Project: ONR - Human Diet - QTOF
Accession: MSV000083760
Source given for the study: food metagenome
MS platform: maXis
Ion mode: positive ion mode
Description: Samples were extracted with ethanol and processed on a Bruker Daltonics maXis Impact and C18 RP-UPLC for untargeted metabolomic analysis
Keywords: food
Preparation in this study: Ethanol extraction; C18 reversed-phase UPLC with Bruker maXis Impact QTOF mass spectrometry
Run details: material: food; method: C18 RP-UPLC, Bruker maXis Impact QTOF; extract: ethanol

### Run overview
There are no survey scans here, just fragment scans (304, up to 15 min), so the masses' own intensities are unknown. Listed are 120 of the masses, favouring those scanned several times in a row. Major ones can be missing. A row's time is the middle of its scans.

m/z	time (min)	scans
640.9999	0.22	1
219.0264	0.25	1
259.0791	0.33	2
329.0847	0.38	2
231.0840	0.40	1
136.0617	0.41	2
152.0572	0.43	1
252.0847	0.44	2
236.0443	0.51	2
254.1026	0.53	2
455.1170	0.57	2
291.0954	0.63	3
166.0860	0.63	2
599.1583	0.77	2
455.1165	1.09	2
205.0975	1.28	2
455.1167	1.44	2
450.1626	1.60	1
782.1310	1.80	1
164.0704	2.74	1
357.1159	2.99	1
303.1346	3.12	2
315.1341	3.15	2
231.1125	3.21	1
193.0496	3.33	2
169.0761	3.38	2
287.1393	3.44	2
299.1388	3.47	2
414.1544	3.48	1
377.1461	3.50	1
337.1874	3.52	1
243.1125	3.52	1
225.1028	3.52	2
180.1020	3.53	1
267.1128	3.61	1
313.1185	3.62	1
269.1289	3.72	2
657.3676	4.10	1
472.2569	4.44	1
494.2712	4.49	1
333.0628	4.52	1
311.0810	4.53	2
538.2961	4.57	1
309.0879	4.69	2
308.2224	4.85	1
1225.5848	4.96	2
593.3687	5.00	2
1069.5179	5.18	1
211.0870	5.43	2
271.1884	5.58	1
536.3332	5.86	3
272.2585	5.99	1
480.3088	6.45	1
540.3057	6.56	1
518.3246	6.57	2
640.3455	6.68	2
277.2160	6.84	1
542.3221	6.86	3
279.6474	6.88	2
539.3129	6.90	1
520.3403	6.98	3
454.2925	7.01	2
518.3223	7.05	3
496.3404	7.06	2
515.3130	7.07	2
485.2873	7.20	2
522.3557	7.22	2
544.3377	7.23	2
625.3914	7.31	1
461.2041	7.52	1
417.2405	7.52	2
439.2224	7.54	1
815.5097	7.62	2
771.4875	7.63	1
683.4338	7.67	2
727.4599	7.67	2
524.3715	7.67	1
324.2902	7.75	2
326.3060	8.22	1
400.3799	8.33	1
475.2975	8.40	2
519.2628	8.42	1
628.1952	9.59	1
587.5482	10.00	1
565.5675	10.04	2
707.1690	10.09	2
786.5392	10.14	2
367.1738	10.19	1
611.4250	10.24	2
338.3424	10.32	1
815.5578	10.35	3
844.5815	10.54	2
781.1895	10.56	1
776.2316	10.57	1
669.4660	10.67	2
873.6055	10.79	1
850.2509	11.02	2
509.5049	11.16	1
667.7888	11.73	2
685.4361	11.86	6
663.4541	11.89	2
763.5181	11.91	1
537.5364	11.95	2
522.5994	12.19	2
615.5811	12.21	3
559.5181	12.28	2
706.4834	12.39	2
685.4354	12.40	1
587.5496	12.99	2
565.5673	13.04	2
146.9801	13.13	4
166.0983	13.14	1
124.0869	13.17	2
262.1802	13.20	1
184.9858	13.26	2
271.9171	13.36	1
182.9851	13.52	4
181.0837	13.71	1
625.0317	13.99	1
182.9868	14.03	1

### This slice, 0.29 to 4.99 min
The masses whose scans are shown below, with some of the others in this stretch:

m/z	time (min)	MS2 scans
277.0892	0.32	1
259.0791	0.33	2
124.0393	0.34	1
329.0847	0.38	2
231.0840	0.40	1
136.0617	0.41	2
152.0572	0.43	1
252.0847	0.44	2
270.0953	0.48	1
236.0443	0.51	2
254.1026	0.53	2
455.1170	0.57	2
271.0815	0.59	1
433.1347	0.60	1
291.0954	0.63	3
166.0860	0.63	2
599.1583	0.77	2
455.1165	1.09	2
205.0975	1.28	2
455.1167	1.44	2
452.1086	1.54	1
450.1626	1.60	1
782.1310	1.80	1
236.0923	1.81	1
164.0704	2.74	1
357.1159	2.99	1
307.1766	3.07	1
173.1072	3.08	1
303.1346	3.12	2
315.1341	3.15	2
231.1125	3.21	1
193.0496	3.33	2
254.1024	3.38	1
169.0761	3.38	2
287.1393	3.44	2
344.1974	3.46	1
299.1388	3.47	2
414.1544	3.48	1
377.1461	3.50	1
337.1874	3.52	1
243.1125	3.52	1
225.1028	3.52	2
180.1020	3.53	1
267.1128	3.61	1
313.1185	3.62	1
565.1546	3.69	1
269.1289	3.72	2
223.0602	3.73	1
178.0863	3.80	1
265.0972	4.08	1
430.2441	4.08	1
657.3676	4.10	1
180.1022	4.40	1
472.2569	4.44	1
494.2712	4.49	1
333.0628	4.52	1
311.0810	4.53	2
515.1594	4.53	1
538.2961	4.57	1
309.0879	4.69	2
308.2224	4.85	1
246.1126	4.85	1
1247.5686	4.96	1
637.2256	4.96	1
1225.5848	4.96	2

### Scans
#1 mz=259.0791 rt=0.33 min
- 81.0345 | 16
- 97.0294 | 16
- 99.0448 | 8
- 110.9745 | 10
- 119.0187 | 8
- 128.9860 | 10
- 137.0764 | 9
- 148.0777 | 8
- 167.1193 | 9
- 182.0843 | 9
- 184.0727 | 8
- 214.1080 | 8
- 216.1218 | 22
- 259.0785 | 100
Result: Low-mass fragments fit 99.0448 C5H7O2+.

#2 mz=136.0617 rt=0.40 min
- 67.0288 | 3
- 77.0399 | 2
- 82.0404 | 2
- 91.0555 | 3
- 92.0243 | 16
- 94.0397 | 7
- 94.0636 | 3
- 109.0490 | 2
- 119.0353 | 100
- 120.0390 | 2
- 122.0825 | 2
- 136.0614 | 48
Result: The precursor loses H3N (ammonia) to 119.0353. C5H5N5, seen as [M+H]+. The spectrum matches Adenine, Nc1ncnc2[nH]cnc12 (MSI level 2). Stereochemistry is not determined.

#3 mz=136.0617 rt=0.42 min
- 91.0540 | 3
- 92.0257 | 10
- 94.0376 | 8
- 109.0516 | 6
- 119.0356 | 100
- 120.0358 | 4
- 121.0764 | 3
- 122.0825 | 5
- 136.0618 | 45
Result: Ion formula C5H6N5+; adduct and structure open. A better scan would help confirm this. Estimated probability 0.98.

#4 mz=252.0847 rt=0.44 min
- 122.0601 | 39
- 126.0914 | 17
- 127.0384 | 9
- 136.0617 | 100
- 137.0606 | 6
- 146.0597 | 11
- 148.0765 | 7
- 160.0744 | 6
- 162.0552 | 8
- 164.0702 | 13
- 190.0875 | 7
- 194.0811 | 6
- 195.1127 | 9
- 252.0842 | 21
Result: Low-mass fragments fit 136.0617 C5H6N5+, 126.0914 C7H12NO+, 122.0601 C7H8NO+. Possible markers: 136.0617 (protonated adenine).

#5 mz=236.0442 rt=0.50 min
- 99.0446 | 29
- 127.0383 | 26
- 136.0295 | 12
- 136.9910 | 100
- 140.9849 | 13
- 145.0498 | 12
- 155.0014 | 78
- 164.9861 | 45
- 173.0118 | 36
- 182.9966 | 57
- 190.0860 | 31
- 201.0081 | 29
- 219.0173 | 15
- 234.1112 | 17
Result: Neutral losses: NH3 to 219.0173. Low-mass fragments fit 99.0446 C5H7O2+.

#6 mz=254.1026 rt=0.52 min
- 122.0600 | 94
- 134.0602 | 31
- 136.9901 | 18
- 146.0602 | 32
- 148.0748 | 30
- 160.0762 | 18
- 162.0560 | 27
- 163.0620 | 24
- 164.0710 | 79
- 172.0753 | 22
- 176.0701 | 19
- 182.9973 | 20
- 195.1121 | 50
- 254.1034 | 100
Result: Assigned product ions: 164.0710 C9H10NO2+, 146.0602 C9H8NO+, 122.0600 C7H8NO+. Ion formula C12H16NO5+; adduct and structure open. Estimated probability 0.97.
Ranked candidates: O=C(CNc1ccc(O)cc1)C(O)C(O)C(O)CO as [M+H-H2O]+ (in silico) 5% | O=Cc1ccc2n1CC1(CC(O)C(CO)O1)OC2 as [M+H]+ 5% | not listed 90%

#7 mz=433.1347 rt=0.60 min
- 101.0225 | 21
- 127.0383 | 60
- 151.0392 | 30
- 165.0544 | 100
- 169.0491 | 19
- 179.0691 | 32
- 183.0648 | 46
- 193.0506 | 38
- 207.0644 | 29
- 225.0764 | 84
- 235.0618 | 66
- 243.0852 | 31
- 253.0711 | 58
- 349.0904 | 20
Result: Assigned product ions: 225.0764 C11H13O5+, 165.0544 C9H9O3+. Tentative composition C18H25O12+. Estimated probability 0.69.

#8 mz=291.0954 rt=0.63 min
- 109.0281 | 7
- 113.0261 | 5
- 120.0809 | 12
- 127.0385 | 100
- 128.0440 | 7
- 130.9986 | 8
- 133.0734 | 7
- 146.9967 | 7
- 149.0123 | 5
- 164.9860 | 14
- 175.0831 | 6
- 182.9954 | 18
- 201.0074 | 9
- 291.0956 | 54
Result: Tentative composition C12H16N2NaO5+. Another ion of the same compound would help confirm this. Estimated probability 0.50.

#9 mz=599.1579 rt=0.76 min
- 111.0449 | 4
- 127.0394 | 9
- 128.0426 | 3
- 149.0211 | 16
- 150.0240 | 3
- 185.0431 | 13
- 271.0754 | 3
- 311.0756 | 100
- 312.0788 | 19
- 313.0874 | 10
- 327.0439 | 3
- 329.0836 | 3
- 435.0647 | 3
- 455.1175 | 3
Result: Assigned product ions: 313.0874 C21H13O3+, 311.0756 C14H15O8+, 149.0211 C6H6NaO3+. Ion formula C24H32NaO16+; adduct and structure open. Estimated probability 0.98.

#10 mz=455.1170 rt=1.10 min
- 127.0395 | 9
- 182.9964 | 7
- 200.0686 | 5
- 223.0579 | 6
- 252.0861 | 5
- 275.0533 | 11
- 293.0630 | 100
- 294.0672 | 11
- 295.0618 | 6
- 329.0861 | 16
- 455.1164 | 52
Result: Assigned product ions: 329.0861 C14H17O9+, 293.0630 C12H14NaO7+, 275.0533 C12H12NaO6+. Ion C18H24NaO12+, likely [M+Na]+ of C18H24O12; structure open. Estimated probability 0.95.
Ranked candidates for C18H24O12 [M+Na]+: Griselinoside, COC(=O)C1=COC(OC2OC(CO)C(O)C(O)C2O)C2C(C(=O)OC)CC(=O)C12 20% | Asperulosidic acid, CC(=O)OCC1=CC(O)C2C(C(=O)O)=COC(OC3OC(CO)C(O)C(O)C3O)C12 8% | not listed 72%

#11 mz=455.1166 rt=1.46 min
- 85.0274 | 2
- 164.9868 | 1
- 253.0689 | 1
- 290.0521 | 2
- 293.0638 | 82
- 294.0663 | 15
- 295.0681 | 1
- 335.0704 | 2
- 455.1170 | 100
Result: Ion C18H24NaO12+, likely [M+Na]+ of C18H24O12; structure open. Estimated probability 0.96.
Ranked candidates for C18H24O12 [M+Na]+: Griselinoside, COC(=O)C1=COC(OC2OC(CO)C(O)C(O)C2O)C2C(C(=O)OC)CC(=O)C12 16% | Asperulosidic acid, CC(=O)OCC1=CC(O)C2C(C(=O)O)=COC(OC3OC(CO)C(O)C(O)C3O)C12 10% | not listed 74%

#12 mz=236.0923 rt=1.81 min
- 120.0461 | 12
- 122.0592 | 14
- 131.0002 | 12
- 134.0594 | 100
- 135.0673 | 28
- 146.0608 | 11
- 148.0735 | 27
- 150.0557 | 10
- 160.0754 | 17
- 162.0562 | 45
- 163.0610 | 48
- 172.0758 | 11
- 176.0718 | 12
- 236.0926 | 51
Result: Peaks explained: 172.0758 C11H10NO+, 160.0754 C10H10NO+, 150.0557 C8H8NO2+, 146.0608 C9H8NO+, 134.0594 C8H8NO+, 122.0592 C7H8NO+. Ion C12H14NO4+, likely [M+H]+ of C12H13NO4; structure open. Estimated probability 0.89.

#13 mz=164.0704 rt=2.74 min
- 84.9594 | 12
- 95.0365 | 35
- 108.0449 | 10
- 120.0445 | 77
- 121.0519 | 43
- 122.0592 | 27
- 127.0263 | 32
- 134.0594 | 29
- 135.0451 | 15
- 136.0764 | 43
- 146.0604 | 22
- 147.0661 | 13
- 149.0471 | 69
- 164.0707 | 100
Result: Fragment formulas: 136.0764 C8H10NO+, 134.0594 C8H8NO+, 122.0592 C7H8NO+, 120.0445 C7H6NO+. Ion C9H10NO2+, likely [M+H]+ of C9H9NO2; structure open. Estimated probability 0.77.

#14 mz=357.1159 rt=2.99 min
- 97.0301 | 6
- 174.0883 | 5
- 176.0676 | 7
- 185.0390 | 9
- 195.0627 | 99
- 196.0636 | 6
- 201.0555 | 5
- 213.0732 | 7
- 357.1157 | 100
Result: Fragments: 213.0732 C8H14NaO5+, 201.0555 C12H9O3+, 195.0627 C8H12NaO4+. Ion C14H22NaO9+, likely [M+Na]+ of C14H22O9; structure open. Estimated probability 0.90.

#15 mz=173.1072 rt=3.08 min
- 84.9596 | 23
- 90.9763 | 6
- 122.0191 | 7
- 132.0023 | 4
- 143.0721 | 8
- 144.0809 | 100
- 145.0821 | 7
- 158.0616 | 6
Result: Tentative composition C11H13N2+. This spectrum alone may not be enough to confirm it. Estimated probability 0.84.

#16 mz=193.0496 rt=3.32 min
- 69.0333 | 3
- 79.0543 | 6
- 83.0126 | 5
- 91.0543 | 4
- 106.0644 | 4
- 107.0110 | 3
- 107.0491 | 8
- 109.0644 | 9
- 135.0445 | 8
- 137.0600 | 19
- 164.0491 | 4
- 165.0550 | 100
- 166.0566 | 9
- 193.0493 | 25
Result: Fragments: 165.0550 C9H9O3+, 137.0600 C8H9O2+, 135.0445 C8H7O2+, 109.0644 C7H9O+, 107.0491 C7H7O+, 79.0543 C6H7+. Ion formula C10H9O4+; adduct and structure open. Estimated probability 1.00.

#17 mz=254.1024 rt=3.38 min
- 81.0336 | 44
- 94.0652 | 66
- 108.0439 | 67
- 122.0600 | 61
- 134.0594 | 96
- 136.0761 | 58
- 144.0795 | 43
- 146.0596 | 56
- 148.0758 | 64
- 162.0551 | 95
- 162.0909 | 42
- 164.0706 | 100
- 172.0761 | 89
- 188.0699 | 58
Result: Peaks explained: 172.0761 C11H10NO+, 164.0706 C9H10NO2+, 162.0551 C9H8NO2+, 134.0594 C8H8NO+. Tentatively O=Cc1ccc2n1CC1(CC(O)C(CO)O1)OC2 or a related isomer (C12H15NO5, [M+H]+). Estimated probability 0.50.
Ranked candidates for C12H15NO5 [M+H]+: O=Cc1ccc2n1CC1(CC(O)C(CO)O1)OC2 15% | O=Cc1ccc2n1CC1(CC(O)C(O)CO1)OC2 11% | O=Cc1ccc2n1CC1(CC2)OC(O)C(CO)O1 6% | not listed 68%

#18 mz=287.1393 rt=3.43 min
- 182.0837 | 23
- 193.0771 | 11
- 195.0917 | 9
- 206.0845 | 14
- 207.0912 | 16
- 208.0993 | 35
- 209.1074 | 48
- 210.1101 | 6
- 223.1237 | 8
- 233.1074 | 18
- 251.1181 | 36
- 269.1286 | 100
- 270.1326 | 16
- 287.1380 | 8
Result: Fragments: 269.1286 C16H17N2O2+, 209.1074 C14H13N2+. Ion C16H19N2O3+, likely [M+H]+ of C16H18N2O3; structure open. Estimated probability 1.00. Class: Harmala alkaloids.
Ranked candidates for C16H18N2O3 [M+H]+: 5-(9H-pyrido[3,4-b]indol-1-yl)pentane-1,2,5-triol, OCC(O)CCC(O)c1nccc2c1[nH]c1ccccc12 (in silico) 7% | CC(C(O)CO)C(O)c1nccc2c1[nH]c1ccccc12 (in silico) 5% | OCC(O)C(O)CCc1nccc2c1[nH]c1ccccc12 (in silico) 3% | not listed 85%

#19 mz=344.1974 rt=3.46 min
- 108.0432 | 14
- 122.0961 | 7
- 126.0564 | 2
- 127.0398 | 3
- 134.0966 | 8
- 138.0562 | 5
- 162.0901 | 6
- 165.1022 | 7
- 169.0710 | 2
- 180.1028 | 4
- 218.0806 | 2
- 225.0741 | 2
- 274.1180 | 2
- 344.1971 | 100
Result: Low-mass fragments fit 165.1022 C9H13N2O+, 134.0966 C9H12N+, 122.0961 C8H12N+.

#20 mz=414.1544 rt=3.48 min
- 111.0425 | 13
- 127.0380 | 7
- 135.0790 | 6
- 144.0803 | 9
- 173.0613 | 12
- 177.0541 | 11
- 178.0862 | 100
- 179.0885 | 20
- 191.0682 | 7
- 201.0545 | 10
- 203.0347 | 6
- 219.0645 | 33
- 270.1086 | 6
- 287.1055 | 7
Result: Peaks explained: 219.0645 C12H11O4+, 178.0862 C10H12NO2+, 177.0541 C10H9O3+. Tentative composition C22H24NO7+. Estimated probability 0.88.

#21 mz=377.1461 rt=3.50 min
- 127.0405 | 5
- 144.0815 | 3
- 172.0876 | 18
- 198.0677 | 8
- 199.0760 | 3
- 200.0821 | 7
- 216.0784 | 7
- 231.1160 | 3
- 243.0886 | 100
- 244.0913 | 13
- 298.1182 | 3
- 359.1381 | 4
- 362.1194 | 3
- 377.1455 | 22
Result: Assigned product ions: 200.0821 C11H10N3O+, 172.0876 C10H10N3+. Tentative: Riboflavin (C17H20N4O6, [M+H]+), Cc1cc2nc3c(O)nc(=O)nc-3n(CC(O)C(O)C(O)CO)c2cc1C, or a close isomer.

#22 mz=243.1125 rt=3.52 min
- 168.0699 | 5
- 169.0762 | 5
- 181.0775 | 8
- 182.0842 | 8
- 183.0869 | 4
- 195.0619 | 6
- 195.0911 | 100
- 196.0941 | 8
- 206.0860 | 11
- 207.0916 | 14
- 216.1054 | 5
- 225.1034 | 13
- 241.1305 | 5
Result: Tentative composition C14H15N2O2+. Another ion of the same compound would help confirm this. Estimated probability 0.80.

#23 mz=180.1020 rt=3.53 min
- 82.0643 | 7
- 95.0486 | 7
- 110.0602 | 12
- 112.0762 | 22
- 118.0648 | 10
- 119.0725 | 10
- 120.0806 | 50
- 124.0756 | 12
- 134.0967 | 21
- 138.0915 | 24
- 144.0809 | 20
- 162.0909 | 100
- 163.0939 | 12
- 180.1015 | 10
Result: Ion C10H14NO2+, likely [M+H]+ of C10H13NO2; structure open. Estimated probability 0.96.

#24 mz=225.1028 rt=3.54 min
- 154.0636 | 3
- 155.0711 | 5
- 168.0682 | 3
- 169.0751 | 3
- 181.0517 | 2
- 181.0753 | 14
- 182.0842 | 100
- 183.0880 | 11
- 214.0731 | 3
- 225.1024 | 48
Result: Ion formula C14H13N2O+; adduct and structure open. Estimated probability 1.00.

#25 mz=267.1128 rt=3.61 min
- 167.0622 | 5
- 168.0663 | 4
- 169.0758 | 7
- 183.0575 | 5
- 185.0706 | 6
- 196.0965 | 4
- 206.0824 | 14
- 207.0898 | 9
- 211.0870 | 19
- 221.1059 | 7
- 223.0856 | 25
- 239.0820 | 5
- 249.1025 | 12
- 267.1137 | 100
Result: Tentative composition C16H15N2O2+. This spectrum alone may not be enough to confirm it. Estimated probability 0.68.

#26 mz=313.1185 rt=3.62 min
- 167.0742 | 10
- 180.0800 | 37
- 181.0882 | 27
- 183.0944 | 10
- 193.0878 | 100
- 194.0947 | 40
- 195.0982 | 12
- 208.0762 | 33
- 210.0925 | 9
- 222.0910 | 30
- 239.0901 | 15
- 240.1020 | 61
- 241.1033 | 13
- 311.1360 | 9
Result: Fragment formulas: 240.1020 C15H14NO2+, 222.0910 C15H12NO+, 208.0762 C14H10NO+, 180.0800 C13H10N+. Ion C17H17N2O4+, likely [M+H]+ of C17H16N2O4; structure open. Estimated probability 0.85.
Ranked candidates for C17H16N2O4 [M+H]+: O=C(O)C1Cc2c([nH]c3ccccc23)C(c2ccc(CO)o2)N1 (in silico) 17% | NC(=O)C1C2C3COC(O3)C(=O)C2C2c3ccccc3C=CN12 4% | not listed 79%

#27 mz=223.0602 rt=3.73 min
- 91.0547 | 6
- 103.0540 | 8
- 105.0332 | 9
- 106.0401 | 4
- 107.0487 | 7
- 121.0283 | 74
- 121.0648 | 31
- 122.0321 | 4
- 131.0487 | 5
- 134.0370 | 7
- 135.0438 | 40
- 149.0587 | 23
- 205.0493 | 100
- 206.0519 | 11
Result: Peaks explained: 205.0493 C11H9O4+, 135.0438 C8H7O2+, 121.0648 C8H9O+, 121.0283 C7H5O2+. Ion C11H11O5+, likely [M+H]+ of C11H10O5; structure open. Estimated probability 0.98.

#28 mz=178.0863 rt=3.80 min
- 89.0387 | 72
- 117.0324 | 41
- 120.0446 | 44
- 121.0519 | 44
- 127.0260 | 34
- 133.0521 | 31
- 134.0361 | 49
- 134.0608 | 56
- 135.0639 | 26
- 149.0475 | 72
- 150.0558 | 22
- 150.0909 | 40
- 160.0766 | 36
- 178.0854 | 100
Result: Assigned ions: 134.0608 C8H8NO+, 120.0446 C7H6NO+, 117.0324 C8H5O+, 89.0387 C7H5+. Ion formula C10H12NO2+; adduct and structure open. Estimated probability 0.99.

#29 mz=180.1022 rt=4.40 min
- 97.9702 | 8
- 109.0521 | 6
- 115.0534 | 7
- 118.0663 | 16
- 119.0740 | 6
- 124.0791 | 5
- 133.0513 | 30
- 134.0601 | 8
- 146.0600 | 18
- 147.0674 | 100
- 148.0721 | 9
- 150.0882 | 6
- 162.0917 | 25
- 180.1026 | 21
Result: Assigned ions: 162.0917 C10H12NO+, 146.0600 C9H8NO+, 134.0601 C8H8NO+, 115.0534 C9H7+. Ion C10H14NO2+, likely [M+H]+ of C10H13NO2; structure open. Estimated probability 0.92.

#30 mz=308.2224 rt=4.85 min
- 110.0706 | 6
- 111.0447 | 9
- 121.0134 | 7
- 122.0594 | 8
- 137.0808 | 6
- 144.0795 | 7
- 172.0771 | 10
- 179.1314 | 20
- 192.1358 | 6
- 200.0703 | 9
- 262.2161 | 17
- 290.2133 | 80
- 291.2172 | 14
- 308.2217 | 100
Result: Ion formula C18H30NO3+; adduct and structure open. A better scan would help confirm this.

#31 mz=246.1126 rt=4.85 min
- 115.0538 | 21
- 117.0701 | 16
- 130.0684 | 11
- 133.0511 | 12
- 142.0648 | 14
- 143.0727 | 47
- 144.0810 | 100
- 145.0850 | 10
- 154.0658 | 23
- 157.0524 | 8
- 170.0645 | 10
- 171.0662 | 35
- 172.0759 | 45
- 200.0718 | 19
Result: Ion formula C14H16NO3+; adduct and structure open. Estimated probability 0.95.

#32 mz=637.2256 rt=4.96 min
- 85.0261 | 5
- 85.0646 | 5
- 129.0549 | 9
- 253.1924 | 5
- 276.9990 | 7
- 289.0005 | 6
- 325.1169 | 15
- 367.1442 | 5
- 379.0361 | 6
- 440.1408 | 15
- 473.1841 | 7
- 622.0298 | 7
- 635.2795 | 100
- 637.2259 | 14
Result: Ion formula C32H38NaO12+; adduct and structure open. A better scan would help confirm this.

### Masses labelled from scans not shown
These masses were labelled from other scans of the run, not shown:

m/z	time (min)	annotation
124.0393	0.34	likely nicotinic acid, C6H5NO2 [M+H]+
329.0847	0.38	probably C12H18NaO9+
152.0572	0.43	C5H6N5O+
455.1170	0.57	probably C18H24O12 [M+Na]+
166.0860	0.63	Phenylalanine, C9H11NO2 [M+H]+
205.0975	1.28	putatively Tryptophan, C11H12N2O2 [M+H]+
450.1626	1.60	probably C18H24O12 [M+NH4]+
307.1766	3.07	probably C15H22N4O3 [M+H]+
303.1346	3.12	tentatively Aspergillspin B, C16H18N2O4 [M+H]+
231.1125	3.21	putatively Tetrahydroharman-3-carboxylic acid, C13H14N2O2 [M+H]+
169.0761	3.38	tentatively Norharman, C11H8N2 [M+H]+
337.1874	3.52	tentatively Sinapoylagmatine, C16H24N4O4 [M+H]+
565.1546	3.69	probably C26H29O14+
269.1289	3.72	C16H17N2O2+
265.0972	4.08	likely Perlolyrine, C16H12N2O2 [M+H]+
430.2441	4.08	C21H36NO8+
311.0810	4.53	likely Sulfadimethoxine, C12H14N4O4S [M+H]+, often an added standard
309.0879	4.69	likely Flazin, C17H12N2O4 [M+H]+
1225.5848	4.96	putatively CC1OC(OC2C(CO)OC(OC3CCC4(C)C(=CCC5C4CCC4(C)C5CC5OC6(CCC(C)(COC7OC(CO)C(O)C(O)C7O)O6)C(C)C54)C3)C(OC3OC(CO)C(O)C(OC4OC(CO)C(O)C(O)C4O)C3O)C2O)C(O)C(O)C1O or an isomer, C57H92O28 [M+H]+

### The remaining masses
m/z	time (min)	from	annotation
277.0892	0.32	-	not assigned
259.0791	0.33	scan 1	not assigned
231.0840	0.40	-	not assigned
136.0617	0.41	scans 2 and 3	putatively Adenine, C5H5N5 [M+H]+
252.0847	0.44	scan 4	not assigned
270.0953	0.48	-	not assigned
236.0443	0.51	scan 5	not assigned
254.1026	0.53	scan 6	C12H16NO5+
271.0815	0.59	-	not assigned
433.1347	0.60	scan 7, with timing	probably [M+H]+ of the molecule that gives 455.1170 (C18H24O12)
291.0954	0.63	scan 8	tentatively C12H16N2NaO5+
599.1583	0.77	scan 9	C24H32NaO16+
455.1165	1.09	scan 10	probably C18H24O12 [M+Na]+
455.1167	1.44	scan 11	probably C18H24O12 [M+Na]+
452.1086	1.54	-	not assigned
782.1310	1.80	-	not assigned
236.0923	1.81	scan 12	probably C12H13NO4 [M+H]+
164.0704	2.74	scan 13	probably C9H9NO2 [M+H]+
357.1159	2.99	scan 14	probably C14H22O9 [M+Na]+
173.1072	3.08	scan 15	tentatively C11H13N2+
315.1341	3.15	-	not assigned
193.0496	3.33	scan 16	C10H9O4+
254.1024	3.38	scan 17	tentatively O=Cc1ccc2n1CC1(CC(O)C(CO)O1)OC2 or an isomer, C12H15NO5 [M+H]+
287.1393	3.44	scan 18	probably C16H18N2O3 [M+H]+
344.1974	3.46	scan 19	not assigned
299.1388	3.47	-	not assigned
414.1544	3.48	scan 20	tentatively C22H24NO7+
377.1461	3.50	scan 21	tentatively Riboflavin or an isomer, C17H20N4O6 [M+H]+
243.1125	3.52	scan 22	tentatively C14H15N2O2+
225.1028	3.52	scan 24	C14H13N2O+
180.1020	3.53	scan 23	probably C10H13NO2 [M+H]+
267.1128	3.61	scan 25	tentatively C16H15N2O2+
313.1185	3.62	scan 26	probably C17H16N2O4 [M+H]+
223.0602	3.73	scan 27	probably C11H10O5 [M+H]+
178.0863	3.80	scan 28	C10H12NO2+
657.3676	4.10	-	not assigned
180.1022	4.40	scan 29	probably C10H13NO2 [M+H]+
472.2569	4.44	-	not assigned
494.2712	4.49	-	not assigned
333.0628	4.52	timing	probably [M+Na]+ of the molecule that gives 311.0810 (likely Sulfadimethoxine), often an added standard
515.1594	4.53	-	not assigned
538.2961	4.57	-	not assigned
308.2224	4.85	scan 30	probably C18H30NO3+
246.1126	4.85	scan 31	C14H16NO3+
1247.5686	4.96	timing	probably [M+Na]+ of the molecule that gives 1225.5848 (C57H92O28)
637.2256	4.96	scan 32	probably C32H38NaO12+

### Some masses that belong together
- At 0.57 min, 2 masses probably come from one molecule, C18H24O12: 455.1170 [M+Na]+ and 433.1347 [M+H]+.
- At 4.53 min, 2 masses probably come from one molecule, likely Sulfadimethoxine (C12H14N4O4S), often an added standard: 311.0810 [M+H]+ and 333.0628 [M+Na]+.
- At 4.96 min, 2 masses probably come from one molecule, putatively CC1OC(OC2C(CO)OC(OC3CCC4(C)C(=CCC5C4CCC4(C)C5CC5OC6(CCC(C)(COC7OC(CO)C(O)C(O)C7O)O6)C(C)C54)C3)C(OC3OC(CO)C(O)C(OC4OC(CO)C(O)C(O)C4O)C3O)C2O)C(O)C(O)C1O or an isomer (C57H92O28): 1225.5848 [M+H]+ and 1247.5686 [M+Na]+.